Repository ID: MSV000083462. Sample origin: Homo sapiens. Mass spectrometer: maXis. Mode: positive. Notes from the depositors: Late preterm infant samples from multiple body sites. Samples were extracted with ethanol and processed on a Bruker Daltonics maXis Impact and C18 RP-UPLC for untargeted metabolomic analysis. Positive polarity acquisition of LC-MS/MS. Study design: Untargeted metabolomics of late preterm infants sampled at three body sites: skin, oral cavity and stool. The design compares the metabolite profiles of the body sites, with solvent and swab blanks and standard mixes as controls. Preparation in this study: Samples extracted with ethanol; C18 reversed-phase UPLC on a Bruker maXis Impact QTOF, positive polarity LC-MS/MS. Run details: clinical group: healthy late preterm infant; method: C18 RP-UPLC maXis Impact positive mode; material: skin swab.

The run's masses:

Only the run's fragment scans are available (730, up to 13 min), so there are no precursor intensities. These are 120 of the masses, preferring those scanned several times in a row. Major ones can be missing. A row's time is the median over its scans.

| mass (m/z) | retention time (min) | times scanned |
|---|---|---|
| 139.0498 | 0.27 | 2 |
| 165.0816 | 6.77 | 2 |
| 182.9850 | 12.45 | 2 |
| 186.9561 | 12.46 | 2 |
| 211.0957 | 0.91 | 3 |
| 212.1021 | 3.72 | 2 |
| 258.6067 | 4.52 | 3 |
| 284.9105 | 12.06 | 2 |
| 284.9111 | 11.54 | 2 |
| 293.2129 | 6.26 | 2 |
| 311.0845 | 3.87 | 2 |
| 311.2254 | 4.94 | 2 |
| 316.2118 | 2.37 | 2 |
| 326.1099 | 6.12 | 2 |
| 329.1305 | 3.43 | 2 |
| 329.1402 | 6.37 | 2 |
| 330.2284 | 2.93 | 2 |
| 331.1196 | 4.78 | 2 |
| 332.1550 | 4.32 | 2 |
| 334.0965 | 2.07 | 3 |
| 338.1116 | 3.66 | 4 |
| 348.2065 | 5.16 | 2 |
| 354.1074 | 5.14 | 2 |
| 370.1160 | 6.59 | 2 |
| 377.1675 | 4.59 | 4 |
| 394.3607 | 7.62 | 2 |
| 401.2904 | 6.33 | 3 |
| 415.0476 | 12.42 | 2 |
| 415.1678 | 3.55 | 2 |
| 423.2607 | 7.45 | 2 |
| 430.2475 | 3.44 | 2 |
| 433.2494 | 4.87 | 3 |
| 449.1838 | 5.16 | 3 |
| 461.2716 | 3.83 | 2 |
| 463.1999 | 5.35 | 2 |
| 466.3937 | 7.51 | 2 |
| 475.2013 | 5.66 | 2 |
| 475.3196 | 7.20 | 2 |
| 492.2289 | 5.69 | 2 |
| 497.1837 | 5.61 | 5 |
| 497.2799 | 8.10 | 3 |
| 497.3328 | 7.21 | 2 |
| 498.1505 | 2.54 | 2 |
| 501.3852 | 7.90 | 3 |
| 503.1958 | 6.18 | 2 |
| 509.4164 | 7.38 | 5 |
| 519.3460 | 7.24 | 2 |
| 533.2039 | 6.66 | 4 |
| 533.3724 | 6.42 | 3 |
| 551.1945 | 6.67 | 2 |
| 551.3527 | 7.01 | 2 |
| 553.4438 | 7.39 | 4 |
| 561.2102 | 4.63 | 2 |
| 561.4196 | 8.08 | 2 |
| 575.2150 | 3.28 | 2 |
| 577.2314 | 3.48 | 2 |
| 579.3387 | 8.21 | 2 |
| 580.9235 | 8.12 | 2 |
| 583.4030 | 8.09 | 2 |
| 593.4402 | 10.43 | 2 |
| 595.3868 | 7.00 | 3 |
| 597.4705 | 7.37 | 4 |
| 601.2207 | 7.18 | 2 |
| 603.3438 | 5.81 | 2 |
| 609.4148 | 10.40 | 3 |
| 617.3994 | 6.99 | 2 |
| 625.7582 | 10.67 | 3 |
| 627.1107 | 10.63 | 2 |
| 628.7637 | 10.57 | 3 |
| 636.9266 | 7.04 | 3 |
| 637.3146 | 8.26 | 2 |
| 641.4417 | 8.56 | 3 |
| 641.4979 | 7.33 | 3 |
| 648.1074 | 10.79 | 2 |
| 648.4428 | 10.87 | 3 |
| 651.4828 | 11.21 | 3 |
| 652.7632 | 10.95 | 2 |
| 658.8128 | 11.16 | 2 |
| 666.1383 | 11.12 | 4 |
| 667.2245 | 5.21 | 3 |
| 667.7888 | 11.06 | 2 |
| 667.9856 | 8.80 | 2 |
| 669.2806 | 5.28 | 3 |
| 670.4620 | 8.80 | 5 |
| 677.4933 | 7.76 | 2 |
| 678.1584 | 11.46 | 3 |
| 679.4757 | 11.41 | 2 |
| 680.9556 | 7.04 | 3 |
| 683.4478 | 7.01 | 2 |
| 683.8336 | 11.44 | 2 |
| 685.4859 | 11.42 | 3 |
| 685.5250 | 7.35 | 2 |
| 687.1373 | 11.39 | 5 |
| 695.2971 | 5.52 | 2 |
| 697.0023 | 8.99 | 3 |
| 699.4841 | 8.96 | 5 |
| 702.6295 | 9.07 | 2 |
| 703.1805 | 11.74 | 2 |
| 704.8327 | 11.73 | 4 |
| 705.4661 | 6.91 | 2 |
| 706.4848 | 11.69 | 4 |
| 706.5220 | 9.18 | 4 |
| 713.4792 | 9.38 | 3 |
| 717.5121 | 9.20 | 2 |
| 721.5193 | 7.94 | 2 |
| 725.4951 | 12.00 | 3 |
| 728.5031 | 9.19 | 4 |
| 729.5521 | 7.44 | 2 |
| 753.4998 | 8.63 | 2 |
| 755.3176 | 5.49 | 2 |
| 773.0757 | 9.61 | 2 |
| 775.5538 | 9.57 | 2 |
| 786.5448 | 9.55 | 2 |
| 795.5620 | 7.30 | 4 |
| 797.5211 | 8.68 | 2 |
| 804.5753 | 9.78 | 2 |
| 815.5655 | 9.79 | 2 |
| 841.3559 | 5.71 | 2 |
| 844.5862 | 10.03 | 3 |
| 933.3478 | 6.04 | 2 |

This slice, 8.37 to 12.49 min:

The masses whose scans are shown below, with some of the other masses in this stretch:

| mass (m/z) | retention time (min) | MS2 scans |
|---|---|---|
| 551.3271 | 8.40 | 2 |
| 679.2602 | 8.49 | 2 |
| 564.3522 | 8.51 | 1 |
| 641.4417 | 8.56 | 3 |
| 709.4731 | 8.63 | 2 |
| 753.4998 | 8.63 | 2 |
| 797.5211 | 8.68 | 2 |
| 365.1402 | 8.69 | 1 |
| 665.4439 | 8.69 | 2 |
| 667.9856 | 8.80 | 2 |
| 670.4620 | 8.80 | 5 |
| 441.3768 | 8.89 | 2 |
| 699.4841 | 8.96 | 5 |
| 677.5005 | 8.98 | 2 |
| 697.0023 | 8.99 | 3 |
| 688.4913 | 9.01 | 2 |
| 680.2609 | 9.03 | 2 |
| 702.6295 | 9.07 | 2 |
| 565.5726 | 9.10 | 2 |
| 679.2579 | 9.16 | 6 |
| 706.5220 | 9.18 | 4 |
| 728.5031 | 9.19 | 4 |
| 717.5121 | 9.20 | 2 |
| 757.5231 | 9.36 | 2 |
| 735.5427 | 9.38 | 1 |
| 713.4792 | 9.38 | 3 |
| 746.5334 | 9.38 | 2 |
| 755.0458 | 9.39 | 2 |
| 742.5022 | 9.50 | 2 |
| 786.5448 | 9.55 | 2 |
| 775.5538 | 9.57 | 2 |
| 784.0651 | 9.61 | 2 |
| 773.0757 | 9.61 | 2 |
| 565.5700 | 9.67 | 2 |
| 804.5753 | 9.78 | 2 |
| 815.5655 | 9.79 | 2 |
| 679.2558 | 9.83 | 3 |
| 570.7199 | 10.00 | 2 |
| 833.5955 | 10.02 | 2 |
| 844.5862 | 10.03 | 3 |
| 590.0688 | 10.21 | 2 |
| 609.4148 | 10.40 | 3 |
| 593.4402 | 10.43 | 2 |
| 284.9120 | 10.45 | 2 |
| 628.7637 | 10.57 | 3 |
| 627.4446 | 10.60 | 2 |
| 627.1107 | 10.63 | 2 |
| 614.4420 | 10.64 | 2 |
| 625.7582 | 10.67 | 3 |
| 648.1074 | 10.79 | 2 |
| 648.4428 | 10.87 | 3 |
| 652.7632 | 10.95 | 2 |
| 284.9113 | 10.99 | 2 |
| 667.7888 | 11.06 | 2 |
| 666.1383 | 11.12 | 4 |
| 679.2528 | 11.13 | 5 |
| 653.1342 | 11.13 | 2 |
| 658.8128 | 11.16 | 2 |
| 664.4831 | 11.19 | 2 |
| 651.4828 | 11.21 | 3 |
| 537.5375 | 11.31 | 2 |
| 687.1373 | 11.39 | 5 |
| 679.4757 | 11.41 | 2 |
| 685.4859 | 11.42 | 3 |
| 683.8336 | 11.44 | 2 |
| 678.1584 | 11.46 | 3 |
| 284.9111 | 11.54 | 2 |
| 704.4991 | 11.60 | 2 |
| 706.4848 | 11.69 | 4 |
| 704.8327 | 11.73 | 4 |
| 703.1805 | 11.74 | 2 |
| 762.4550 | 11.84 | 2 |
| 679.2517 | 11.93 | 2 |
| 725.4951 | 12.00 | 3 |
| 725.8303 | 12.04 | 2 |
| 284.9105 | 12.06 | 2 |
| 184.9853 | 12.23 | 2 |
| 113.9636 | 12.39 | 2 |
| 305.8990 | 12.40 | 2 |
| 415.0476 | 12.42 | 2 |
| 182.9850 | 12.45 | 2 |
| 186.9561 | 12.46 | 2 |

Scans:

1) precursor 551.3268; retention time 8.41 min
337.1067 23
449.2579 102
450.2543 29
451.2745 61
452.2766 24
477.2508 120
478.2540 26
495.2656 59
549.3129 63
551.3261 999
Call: Neutral losses: C4H8 to 495.2656. Likely formula C33H43FN2O4 ([M+H]+, ion C33H44FN2O4+). A better scan would help confirm this.
Possible structures for C33H43FN2O4 [M+H]+ (probability): Cc1nc2c(cc(C3CCC(C)(C)CC3)n2C)c(-c2cc(F)c3c(c2C)CCCO3)c1C(OC(C)(C)C)C(=O)O, p=0.27 | not listed, p=0.73

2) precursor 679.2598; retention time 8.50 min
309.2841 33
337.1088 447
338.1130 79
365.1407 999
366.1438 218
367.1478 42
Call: Formula candidates: C33H43O15+, score 0.47.

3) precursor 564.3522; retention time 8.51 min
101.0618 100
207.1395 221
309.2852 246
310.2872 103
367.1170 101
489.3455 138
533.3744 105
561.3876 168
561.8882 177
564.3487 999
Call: Low-mass fragments fit 101.0618 C5H9O2+.

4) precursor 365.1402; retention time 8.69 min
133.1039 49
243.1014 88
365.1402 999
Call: Ion formula probably C20H22NaO5+. A better scan would help confirm this.

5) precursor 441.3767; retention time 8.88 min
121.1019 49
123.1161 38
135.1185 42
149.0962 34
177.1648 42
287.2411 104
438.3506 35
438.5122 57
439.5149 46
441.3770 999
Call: Likely formula C30H48O2 ([M+H]+, ion C30H49O2+).

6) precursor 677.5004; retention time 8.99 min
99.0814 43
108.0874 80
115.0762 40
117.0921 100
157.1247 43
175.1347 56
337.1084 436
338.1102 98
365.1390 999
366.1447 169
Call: Ion formula probably C37H70N2NaO7+. A better scan would help confirm this.

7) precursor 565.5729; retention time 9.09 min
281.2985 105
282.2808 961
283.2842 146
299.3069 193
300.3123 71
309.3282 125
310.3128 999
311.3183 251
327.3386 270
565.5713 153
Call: Likely N-[2-(hexadecanoylamino)ethyl]octadecanamide, CCCCCCCCCCCCCCCCCC(=O)NCCNC(=O)CCCCCCCCCCCCCCC or a close isomer (C36H72N2O2, [M+H]+). Likely class: Fatty Acyls.

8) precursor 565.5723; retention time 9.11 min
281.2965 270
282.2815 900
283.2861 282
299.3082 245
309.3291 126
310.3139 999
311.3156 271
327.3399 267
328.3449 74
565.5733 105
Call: Likely N-[2-(hexadecanoylamino)ethyl]octadecanamide, CCCCCCCCCCCCCCCCCC(=O)NCCNC(=O)CCCCCCCCCCCCCCC or a close isomer (C36H72N2O2, [M+H]+). Likely class: Fatty Acyls.

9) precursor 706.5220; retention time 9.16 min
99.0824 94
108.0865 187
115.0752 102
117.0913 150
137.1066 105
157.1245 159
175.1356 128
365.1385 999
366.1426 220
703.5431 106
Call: Low-mass fragments fit 157.1245 C9H17O2+, 99.0824 C6H11O+.

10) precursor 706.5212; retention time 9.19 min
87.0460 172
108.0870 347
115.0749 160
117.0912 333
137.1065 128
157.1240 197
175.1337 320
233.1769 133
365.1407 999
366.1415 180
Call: Ion formula probably C41H73NO6P+. Another ion of the same compound would help confirm this.

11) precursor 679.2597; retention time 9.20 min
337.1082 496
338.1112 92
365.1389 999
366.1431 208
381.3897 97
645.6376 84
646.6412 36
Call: Formula candidates: C33H43O15+, score 0.48.

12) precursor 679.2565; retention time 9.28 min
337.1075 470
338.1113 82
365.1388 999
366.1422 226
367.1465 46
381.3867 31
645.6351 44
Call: Formula candidates: C33H43O15+, score 0.30; C40H39O10+, score 0.10.

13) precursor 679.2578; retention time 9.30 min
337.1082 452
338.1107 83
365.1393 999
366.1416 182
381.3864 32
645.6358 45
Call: Formula candidates: C33H43O15+, score 0.35; C31H44NaO15+, score 0.11.

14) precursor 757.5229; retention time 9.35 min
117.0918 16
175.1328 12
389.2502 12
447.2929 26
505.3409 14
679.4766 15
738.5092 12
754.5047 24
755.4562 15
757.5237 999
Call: Neutral losses: C6H6 to 679.4766. Ion formula probably C42H75N2NaO6P+. Another ion of the same compound would help confirm this.

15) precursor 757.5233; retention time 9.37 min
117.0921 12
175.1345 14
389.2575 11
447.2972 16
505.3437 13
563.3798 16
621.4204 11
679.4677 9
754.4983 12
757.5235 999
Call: Ion formula probably C42H75N2NaO6P+. Another ion of the same compound would help confirm this.

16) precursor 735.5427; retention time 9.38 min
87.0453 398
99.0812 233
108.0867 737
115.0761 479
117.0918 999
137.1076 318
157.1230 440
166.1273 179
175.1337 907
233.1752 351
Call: Ion formula probably C42H76N2O6P+. A better scan would help confirm this.

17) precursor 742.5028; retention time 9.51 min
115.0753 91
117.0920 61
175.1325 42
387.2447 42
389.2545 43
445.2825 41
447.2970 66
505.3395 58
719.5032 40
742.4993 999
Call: Formula candidates: C40H73NO9P+, score 0.41; C47H68NO6+, score 0.10.

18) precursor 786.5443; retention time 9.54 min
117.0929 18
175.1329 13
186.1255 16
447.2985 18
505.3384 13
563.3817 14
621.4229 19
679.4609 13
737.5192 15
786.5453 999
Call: Likely the lipid PC O-36:6 (C44H78NO7P, [M+Na]+). Another ion of the same compound would help confirm this.

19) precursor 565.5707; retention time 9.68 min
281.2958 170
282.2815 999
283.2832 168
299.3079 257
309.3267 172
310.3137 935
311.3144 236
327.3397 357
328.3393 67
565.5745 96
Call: Tentatively N-[2-(hexadecanoylamino)ethyl]octadecanamide, CCCCCCCCCCCCCCCCCC(=O)NCCNC(=O)CCCCCCCCCCCCCCC or a related isomer (C36H72N2O2, [M+H]+). A better scan would help confirm this.

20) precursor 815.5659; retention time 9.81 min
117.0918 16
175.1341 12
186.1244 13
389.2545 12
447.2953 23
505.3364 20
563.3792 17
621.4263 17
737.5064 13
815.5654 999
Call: Ion formula probably C46H81NaO8P+. Another ion of the same compound would help confirm this.

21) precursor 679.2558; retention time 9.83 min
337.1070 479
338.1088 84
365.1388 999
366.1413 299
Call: Formula candidates: C33H43O15+, score 0.18; C40H39O10+, score 0.08.

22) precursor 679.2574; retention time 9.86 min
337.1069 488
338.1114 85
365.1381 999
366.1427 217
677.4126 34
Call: Formula candidates: C33H43O15+, score 0.28; C31H44NaO15+, score 0.11.

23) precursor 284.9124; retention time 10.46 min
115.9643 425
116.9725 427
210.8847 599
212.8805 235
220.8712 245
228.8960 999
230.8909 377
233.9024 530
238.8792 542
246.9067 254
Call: Likely inorganic or metal-containing ion.

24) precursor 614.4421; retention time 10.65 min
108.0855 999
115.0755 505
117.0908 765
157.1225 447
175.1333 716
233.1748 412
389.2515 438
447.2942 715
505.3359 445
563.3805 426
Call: Unassigned.

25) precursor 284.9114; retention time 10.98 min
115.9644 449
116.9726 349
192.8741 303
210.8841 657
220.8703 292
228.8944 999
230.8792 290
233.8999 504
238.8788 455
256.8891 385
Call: Likely inorganic or metal-containing ion.

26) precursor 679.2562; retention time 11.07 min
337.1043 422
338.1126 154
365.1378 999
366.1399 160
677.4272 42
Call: Formula candidates: C33H43O15+, score 0.24; C40H39O10+, score 0.11.

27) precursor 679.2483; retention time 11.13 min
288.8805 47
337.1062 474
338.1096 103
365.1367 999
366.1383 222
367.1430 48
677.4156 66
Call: Formula candidates: C29H43O18+, score 0.32.

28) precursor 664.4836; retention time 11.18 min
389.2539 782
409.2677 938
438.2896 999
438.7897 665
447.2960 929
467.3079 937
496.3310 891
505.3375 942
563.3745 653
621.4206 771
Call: Ion formula probably C35H71NO8P+. Another ion of the same compound would help confirm this. Much of the strong signal is not assigned to this ion.

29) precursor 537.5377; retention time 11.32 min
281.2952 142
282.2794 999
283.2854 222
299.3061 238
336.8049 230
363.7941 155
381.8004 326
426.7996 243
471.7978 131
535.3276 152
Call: Tentatively N-[2-(hexadecanoylamino)ethyl]hexadecanamide, CCCCCCCCCCCCCCCC(=O)NCCNC(=O)CCCCCCCCCCCCCCC or a related isomer (C34H68N2O2, [M+H]+). Much of the strong signal is not assigned to this ion.

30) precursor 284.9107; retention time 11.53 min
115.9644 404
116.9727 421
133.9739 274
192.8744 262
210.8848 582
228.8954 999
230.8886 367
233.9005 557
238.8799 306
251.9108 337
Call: Likely inorganic or metal-containing ion.

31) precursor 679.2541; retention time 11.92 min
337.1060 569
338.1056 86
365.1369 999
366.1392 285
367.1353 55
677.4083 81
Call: Formula candidates: C40H39O10+, score 0.14.

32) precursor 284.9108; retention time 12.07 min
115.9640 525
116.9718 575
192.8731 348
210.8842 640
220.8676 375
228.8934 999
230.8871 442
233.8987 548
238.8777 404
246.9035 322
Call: Likely inorganic or metal-containing ion.

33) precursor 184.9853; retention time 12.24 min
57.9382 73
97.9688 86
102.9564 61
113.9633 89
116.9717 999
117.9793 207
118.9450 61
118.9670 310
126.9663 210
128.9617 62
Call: Likely inorganic or metal-containing ion.

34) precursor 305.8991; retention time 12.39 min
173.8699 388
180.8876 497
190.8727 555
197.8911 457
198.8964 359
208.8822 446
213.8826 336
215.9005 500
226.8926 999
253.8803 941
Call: Likely inorganic or metal-containing ion.

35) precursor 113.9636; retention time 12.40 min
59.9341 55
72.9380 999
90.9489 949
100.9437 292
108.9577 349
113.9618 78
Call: Likely inorganic or metal-containing ion.

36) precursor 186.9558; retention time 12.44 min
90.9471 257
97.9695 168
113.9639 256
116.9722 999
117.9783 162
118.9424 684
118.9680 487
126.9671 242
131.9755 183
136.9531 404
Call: Likely inorganic or metal-containing ion.

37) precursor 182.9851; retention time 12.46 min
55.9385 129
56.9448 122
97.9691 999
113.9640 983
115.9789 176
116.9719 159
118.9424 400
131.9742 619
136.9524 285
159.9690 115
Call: Likely inorganic or metal-containing ion.

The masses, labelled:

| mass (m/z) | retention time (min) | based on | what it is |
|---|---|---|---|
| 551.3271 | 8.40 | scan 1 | probably C33H43FN2O4 [M+H]+ |
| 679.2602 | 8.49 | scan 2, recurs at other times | unknown (perhaps background, or a peak's tail) |
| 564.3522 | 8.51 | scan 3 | unknown |
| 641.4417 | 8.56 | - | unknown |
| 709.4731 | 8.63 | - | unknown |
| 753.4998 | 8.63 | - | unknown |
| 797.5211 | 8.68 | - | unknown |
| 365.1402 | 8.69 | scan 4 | tentatively C20H22NaO5+ |
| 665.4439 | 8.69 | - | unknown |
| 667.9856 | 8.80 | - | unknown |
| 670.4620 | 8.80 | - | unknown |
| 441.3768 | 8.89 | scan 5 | probably C30H48O2 [M+H]+ |
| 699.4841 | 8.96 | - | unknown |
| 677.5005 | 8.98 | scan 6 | tentatively C37H70N2NaO7+ |
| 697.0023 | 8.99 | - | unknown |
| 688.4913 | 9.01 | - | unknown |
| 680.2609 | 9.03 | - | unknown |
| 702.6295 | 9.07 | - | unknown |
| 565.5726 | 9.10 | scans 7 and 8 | likely N-[2-(hexadecanoylamino)ethyl]octadecanamide or an isomer, C36H72N2O2 [M+H]+, usually a lab contaminant |
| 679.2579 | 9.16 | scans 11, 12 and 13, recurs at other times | unknown (perhaps background, or a peak's tail) |
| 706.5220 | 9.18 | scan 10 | tentatively C41H73NO6P+ |
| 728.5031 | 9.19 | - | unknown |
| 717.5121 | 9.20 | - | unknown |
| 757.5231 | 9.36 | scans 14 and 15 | tentatively C42H75N2NaO6P+ |
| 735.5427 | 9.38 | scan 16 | tentatively C42H76N2O6P+ |
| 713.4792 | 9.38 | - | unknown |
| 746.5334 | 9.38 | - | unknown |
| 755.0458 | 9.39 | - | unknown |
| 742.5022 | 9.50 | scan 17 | unknown |
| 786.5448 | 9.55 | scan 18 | likely PC O-36:6, C44H78NO7P [M+Na]+ |
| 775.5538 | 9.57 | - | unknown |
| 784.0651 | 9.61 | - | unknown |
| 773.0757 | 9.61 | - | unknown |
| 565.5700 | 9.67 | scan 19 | tentatively N-[2-(hexadecanoylamino)ethyl]octadecanamide or an isomer, C36H72N2O2 [M+H]+, usually a lab contaminant |
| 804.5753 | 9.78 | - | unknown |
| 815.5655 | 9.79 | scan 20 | tentatively C46H81NaO8P+ |
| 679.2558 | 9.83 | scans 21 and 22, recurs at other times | unknown (perhaps background, or a peak's tail) |
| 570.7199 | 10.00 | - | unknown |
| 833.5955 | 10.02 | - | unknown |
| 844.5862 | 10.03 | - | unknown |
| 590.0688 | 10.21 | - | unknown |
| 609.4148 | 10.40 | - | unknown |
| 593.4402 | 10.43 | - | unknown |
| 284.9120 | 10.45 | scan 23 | probably an inorganic or metal-containing ion |
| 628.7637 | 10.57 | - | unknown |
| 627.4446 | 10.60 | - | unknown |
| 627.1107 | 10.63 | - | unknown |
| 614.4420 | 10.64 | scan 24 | unknown |
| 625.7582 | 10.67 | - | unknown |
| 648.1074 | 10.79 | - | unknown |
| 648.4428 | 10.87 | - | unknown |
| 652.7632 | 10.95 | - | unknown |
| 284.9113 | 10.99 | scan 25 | probably an inorganic or metal-containing ion |
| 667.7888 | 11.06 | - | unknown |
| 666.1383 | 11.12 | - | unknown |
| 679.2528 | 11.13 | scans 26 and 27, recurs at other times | unknown (perhaps background, or a peak's tail) |
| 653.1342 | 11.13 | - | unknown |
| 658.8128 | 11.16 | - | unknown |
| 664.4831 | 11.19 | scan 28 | tentatively C35H71NO8P+ (the spectrum may be mixed) |
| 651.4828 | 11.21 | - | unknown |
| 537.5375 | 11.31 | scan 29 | tentatively N-[2-(hexadecanoylamino)ethyl]hexadecanamide or an isomer, C34H68N2O2 [M+H]+ (the spectrum may be mixed), usually a lab contaminant |
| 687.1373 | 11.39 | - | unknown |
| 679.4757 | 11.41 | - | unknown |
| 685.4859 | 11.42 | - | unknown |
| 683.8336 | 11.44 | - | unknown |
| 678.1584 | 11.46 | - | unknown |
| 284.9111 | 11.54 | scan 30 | probably an inorganic or metal-containing ion |
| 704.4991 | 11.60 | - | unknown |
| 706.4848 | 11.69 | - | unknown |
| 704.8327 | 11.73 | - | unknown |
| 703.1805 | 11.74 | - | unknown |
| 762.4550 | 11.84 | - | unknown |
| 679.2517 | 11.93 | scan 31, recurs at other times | unknown (perhaps background, or a peak's tail) |
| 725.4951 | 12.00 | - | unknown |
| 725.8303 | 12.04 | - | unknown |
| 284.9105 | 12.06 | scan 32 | probably an inorganic or metal-containing ion |
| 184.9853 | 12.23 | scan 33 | probably an inorganic or metal-containing ion |
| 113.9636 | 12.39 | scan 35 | probably an inorganic or metal-containing ion |
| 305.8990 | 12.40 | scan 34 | probably an inorganic or metal-containing ion |
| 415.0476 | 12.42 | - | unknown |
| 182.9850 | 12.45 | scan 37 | probably an inorganic or metal-containing ion |
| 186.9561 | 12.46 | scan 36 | probably an inorganic or metal-containing ion |